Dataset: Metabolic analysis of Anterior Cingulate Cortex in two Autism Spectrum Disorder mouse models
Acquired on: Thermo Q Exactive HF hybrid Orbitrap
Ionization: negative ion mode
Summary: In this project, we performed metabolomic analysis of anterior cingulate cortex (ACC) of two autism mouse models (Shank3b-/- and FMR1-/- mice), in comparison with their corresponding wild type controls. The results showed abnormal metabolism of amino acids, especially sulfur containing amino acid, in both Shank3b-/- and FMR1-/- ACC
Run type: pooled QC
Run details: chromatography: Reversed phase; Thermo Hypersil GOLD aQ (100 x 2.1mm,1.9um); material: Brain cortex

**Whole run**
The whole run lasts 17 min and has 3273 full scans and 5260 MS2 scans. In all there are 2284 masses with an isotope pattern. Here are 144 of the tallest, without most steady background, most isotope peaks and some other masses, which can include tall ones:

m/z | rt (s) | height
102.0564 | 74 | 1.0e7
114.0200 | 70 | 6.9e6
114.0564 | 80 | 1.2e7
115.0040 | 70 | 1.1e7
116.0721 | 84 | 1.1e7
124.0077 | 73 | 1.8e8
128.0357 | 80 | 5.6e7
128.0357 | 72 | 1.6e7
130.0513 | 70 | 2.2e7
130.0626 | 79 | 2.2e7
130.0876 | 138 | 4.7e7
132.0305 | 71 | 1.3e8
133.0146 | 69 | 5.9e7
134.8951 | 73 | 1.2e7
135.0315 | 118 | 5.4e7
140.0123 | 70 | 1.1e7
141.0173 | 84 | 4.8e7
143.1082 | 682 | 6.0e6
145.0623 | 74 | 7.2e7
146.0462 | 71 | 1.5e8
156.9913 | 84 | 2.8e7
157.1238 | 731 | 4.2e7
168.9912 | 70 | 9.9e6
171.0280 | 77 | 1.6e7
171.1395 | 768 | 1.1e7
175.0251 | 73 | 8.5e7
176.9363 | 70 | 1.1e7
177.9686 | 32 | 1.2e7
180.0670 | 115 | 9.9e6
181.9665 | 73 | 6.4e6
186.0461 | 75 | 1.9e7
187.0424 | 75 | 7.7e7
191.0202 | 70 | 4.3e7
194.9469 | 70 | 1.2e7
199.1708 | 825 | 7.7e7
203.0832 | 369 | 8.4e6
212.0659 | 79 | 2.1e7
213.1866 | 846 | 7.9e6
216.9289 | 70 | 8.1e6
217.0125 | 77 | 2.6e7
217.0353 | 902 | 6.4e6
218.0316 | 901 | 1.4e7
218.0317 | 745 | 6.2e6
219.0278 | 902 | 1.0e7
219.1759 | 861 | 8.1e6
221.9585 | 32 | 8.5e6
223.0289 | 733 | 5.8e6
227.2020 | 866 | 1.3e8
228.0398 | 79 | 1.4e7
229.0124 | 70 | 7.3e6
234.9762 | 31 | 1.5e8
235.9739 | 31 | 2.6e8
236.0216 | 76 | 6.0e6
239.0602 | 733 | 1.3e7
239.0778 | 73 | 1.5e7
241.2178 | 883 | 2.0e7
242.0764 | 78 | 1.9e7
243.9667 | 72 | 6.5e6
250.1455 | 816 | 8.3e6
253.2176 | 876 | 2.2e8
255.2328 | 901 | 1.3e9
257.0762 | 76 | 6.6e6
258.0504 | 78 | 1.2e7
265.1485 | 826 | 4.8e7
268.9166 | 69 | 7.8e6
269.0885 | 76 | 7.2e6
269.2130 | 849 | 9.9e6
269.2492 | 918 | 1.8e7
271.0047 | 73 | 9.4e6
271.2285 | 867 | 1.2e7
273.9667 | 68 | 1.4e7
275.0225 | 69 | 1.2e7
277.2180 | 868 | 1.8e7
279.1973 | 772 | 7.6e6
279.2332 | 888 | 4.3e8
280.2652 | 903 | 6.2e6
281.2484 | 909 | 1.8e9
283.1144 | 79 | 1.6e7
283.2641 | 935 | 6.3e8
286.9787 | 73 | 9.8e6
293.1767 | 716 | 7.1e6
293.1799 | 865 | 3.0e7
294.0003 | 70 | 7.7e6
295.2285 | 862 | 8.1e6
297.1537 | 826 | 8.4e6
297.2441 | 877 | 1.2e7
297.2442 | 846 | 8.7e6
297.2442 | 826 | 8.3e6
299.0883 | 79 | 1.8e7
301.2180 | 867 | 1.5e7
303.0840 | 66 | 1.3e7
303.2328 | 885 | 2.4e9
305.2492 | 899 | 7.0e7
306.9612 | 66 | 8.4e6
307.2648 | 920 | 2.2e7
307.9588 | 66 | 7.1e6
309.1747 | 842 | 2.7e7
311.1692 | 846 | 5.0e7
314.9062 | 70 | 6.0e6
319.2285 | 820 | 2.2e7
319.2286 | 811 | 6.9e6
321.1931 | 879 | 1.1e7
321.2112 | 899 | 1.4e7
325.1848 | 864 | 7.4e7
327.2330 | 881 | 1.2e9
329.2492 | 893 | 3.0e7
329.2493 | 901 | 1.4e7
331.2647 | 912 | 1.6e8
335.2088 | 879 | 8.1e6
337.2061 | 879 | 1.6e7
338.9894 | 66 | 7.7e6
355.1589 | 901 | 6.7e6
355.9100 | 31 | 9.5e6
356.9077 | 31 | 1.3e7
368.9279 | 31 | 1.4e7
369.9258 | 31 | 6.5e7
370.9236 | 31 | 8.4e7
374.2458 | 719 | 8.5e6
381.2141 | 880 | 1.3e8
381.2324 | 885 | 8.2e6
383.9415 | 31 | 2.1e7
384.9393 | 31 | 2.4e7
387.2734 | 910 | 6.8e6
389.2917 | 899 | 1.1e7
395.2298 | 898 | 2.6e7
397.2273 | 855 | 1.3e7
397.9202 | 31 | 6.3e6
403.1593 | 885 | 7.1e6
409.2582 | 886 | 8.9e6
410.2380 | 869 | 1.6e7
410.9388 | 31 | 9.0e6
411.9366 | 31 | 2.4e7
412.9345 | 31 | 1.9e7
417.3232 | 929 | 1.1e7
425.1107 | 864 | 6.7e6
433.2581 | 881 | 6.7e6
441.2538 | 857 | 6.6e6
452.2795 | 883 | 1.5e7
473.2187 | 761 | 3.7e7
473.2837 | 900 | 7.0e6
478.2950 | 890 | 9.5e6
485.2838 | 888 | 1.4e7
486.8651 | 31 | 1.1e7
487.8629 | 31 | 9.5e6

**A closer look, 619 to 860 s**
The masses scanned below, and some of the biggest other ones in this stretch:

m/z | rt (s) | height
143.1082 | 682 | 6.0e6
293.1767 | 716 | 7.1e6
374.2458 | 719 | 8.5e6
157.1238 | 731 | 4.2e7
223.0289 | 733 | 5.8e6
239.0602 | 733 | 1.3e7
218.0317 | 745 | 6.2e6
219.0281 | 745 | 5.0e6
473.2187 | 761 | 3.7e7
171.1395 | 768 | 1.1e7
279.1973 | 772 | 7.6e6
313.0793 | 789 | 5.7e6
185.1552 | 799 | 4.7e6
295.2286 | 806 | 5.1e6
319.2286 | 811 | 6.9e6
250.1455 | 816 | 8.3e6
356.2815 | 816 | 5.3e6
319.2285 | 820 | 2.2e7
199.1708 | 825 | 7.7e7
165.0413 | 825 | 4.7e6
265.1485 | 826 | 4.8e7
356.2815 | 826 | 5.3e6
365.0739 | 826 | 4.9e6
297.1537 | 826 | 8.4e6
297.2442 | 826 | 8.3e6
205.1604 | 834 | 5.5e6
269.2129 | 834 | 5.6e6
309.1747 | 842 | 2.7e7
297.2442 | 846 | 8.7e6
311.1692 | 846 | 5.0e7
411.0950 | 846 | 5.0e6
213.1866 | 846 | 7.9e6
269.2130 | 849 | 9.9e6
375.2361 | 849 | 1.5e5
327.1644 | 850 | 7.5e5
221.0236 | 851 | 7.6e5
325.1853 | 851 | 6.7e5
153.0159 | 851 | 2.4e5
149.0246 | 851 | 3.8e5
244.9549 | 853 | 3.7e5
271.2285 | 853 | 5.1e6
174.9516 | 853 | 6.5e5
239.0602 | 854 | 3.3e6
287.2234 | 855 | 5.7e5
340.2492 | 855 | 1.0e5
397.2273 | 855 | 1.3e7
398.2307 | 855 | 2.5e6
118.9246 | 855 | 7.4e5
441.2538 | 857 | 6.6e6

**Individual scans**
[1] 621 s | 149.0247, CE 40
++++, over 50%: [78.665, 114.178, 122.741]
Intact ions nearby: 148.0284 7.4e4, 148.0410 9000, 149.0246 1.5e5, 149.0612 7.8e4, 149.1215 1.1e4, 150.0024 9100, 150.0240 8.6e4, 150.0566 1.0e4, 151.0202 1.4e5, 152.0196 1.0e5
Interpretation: Ion formula probably C8H5O3-. This scan alone may not settle the call. Some main peaks are unassigned, so the spectrum may be mixed.

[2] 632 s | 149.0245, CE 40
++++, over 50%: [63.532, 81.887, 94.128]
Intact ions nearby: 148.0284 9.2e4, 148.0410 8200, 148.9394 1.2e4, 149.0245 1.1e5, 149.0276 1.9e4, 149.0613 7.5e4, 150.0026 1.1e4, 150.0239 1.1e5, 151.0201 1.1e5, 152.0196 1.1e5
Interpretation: Ion formula probably C8H5O3-. This scan alone may not settle the call. Some main peaks are unassigned, so the spectrum may be mixed.

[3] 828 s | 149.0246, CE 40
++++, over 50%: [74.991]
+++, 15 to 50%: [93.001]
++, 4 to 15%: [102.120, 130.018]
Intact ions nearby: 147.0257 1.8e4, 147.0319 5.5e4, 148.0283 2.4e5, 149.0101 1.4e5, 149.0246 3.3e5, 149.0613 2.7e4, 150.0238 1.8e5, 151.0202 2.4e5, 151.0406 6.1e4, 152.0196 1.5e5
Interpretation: The ion is C8H5O3-.

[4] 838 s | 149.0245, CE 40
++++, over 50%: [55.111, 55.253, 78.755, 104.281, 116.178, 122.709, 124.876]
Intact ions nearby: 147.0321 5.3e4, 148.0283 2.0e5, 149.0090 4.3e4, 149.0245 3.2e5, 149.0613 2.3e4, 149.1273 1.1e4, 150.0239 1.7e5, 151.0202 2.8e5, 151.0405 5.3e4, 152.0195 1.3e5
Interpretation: Ion formula probably C8H5O3-. This scan alone may not settle the call. Some main peaks are unassigned, so the spectrum may be mixed.

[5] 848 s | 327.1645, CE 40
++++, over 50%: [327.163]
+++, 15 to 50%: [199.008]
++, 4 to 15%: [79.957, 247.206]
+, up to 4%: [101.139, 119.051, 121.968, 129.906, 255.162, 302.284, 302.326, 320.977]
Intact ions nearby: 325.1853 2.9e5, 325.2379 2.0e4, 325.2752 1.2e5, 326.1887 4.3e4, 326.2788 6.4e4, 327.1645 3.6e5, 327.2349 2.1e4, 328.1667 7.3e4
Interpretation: Ion C17H27O4S-, likely [M-H]- of C17H28O4S; structure open. Estimated probability 0.94.
Fragment ions:
  119.051 C8H7O-
  199.008 C8H7O4S-
  255.162 C14H23O4- (loss of C3H4S)
  327.163 C17H27O4S- (precursor)

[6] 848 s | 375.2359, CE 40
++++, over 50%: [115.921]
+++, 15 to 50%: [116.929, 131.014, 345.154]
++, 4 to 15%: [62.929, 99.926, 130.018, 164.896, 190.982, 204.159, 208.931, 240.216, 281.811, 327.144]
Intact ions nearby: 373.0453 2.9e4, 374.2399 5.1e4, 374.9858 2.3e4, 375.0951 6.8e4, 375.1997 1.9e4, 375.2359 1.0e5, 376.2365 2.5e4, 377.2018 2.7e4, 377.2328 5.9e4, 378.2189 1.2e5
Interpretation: Ion formula probably C23H33O4-. The selected precursor is its M+2 isotope peak. The spectrum may be mixed.

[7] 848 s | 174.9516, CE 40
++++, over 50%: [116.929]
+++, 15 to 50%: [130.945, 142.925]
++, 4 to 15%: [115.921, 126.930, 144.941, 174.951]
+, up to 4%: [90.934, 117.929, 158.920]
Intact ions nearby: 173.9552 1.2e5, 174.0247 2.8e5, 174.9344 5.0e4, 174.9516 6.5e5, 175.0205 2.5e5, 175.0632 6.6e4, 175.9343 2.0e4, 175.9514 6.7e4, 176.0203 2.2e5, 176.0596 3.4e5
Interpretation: Reads as inorganic or metal-containing ion. Estimated probability 0.80.

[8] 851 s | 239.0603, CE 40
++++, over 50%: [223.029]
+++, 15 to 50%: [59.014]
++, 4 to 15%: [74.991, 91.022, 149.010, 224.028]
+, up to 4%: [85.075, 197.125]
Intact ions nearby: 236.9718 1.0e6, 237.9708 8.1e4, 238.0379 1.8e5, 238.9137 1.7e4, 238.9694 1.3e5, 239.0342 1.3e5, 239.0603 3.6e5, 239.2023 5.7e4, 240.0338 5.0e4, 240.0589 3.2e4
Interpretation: Ion formula probably C8H15O6S-. Estimated probability 0.66.
Fragment ions:
  59.014 C2H3O2-
  74.991 C2H3OS-
  91.022 C3H7OS-
  149.010 C4H5O6- (loss of C4H10S)
  223.029 C7H11O6S- (loss of CH4)

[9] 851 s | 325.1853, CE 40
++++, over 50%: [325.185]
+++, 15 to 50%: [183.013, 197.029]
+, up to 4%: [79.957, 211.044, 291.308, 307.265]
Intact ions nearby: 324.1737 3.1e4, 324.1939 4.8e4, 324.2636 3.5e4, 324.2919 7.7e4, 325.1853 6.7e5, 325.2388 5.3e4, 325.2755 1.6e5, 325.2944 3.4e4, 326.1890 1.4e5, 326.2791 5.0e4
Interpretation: [M-H]- of C18H30O3S; a weak lead is 4-dodecan-6-ylbenzenesulfonic acid, CCCCCCC(CCCCC)c1ccc(S(=O)(=O)O)cc1 or something close to it. Estimated probability 0.52. Class: Benzene and substituted derivatives.
Fragment ions:
  183.013 C8H7O3S-
  197.029 C9H9O3S-
  211.044 C10H11O3S-
  325.185 C18H29O3S- (precursor)

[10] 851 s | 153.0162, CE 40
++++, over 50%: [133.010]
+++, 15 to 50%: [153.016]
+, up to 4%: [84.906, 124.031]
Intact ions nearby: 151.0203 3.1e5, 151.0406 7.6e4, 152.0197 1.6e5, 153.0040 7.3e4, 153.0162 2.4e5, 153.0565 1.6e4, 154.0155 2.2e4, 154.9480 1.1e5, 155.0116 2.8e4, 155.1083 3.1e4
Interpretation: Ion formula probably C8H3F2O-. Estimated probability 0.52.

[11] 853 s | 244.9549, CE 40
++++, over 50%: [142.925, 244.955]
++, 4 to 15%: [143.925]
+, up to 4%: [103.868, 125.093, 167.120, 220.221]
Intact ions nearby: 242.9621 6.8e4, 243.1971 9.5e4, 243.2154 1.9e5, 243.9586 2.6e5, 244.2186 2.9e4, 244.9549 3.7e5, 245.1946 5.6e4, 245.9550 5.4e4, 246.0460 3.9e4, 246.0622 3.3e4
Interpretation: Reads as inorganic or metal-containing ion. Estimated probability 0.65.

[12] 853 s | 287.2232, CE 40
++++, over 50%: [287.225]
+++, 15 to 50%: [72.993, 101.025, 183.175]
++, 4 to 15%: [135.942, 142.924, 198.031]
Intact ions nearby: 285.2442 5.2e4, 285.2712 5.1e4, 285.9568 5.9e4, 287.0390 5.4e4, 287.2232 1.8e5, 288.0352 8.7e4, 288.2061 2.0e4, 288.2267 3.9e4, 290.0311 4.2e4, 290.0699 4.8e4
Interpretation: The ion is C16H31O4-. Estimated probability 0.97.
Fragment ions:
  72.993 C2HO3-
  101.025 C4H5O3-
  183.175 C12H23O-
  287.225 C16H31O4- (precursor)

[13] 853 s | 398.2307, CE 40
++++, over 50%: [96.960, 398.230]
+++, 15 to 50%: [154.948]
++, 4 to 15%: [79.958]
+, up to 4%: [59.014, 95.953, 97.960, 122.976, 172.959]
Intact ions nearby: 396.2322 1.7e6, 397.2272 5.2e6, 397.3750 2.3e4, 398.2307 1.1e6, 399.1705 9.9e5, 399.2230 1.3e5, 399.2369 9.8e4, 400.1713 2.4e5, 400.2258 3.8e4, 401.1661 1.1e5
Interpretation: [M-H]- of C18H38O7S; a weak lead is 2-[2-(2-dodecoxyethoxy)ethoxy]ethyl hydrogen sulfate, CCCCCCCCCCCCOCCOCCOCCOS(=O)(=O)O or something close to it. Estimated probability 0.54. Class: Organic sulfuric acids and derivatives. The selected precursor is its M+1 isotope peak.

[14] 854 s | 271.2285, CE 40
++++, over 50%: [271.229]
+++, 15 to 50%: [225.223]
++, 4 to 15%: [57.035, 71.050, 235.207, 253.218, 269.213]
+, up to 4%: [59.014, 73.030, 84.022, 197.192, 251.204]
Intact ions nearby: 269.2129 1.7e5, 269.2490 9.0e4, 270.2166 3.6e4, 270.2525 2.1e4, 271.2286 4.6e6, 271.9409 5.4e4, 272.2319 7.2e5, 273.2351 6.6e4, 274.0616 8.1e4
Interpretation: The ion is C16H31O3-. Estimated probability 1.00. Class: Fatty Acyls.
Fragment ions:
  57.035 C3H5O-
  71.050 C4H7O-
  197.192 C13H25O- (loss of C3H6O2)
  225.223 C15H29O- (loss of CH2O2)
  235.207 C16H27O- (loss of 2 H2O)
  253.218 C16H29O2- (loss of H2O)
  271.229 C16H31O3- (precursor)

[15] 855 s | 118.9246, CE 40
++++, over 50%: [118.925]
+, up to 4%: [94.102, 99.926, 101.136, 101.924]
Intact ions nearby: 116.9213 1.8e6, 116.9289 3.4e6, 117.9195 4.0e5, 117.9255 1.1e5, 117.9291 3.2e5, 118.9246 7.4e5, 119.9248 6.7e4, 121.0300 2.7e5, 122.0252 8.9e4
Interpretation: Reads as inorganic or metal-containing ion. Estimated probability 0.65.

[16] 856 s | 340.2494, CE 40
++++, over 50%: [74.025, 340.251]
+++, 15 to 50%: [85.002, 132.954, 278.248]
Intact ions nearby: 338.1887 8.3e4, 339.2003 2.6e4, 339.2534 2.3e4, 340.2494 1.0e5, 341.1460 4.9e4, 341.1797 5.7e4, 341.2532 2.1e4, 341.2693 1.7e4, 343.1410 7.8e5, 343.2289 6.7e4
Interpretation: Ion formula probably C19H34NO4-. This scan alone may not settle the call.

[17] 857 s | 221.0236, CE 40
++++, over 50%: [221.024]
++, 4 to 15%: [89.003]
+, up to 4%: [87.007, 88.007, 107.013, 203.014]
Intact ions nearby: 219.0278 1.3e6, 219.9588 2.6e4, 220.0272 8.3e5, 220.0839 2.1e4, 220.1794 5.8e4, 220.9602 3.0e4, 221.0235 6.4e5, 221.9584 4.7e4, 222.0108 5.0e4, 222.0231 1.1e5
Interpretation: Ion formula probably C9H5F4O2-. Estimated probability 0.62.
Fragment ions:
  87.007 CH2F3O-
  203.014 C9H3F4O- (loss of H2O)
  221.024 C9H5F4O2- (precursor)

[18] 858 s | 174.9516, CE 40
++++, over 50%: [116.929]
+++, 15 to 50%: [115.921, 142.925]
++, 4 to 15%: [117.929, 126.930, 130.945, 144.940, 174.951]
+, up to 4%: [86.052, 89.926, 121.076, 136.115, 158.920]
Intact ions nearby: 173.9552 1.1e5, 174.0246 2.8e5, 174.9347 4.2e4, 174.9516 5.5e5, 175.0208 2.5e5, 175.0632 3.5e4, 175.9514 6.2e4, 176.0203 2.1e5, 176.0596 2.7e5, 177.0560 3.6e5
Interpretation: Reads as inorganic or metal-containing ion. Estimated probability 0.80.

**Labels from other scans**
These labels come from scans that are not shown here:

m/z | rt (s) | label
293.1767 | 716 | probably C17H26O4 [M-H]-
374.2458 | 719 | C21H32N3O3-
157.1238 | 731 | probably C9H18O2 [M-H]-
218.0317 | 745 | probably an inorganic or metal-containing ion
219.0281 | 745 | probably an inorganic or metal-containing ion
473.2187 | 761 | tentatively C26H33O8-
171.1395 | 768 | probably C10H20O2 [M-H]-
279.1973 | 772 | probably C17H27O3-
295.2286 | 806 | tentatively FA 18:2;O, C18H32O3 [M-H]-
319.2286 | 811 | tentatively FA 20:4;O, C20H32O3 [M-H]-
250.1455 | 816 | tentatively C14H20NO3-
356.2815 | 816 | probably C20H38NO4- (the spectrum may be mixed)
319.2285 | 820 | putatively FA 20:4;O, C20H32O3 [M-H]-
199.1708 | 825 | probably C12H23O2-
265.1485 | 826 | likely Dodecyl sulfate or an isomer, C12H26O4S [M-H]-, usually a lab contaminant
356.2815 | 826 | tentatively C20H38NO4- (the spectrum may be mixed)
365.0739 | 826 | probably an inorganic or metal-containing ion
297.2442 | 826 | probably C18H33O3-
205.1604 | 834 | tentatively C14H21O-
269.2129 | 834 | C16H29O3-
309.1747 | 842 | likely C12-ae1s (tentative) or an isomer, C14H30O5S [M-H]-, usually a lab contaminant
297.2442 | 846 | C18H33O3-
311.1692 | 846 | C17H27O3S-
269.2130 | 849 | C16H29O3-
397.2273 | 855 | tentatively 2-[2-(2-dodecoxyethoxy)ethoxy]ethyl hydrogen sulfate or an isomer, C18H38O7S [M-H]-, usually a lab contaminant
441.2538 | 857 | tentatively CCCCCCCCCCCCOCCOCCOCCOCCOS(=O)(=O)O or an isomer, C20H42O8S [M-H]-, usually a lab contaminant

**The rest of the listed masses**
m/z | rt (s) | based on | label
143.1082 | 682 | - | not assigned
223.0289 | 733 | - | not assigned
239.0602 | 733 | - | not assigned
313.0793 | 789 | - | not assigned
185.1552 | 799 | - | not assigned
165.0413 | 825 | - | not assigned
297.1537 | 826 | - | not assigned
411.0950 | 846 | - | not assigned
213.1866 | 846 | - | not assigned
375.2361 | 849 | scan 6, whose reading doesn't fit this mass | not assigned
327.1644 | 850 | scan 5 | probably C17H28O4S [M-H]-
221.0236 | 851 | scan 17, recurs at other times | tentatively C9H5F4O2- (perhaps background, or a peak's tail)
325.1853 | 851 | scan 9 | tentatively 4-dodecan-6-ylbenzenesulfonic acid or an isomer, C18H30O3S [M-H]-, usually a lab contaminant
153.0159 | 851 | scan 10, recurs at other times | tentatively C8H3F2O- (perhaps background, or a peak's tail)
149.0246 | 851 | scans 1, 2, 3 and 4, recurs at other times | tentatively C8H5O3- (the spectrum may be mixed) (perhaps background, or a peak's tail)
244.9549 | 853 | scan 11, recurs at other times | probably an inorganic or metal-containing ion (perhaps background, or a peak's tail)
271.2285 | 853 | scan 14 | C16H31O3-
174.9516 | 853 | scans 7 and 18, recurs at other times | probably an inorganic or metal-containing ion (perhaps background, or a peak's tail)
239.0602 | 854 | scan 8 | tentatively C8H15O6S-
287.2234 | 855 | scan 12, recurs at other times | C16H31O4- (perhaps background, or a peak's tail)
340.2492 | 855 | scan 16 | tentatively C19H34NO4-
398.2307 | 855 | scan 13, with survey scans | probably an isotope peak of 397.2273
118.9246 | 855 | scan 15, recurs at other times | probably an inorganic or metal-containing ion (perhaps background, or a peak's tail)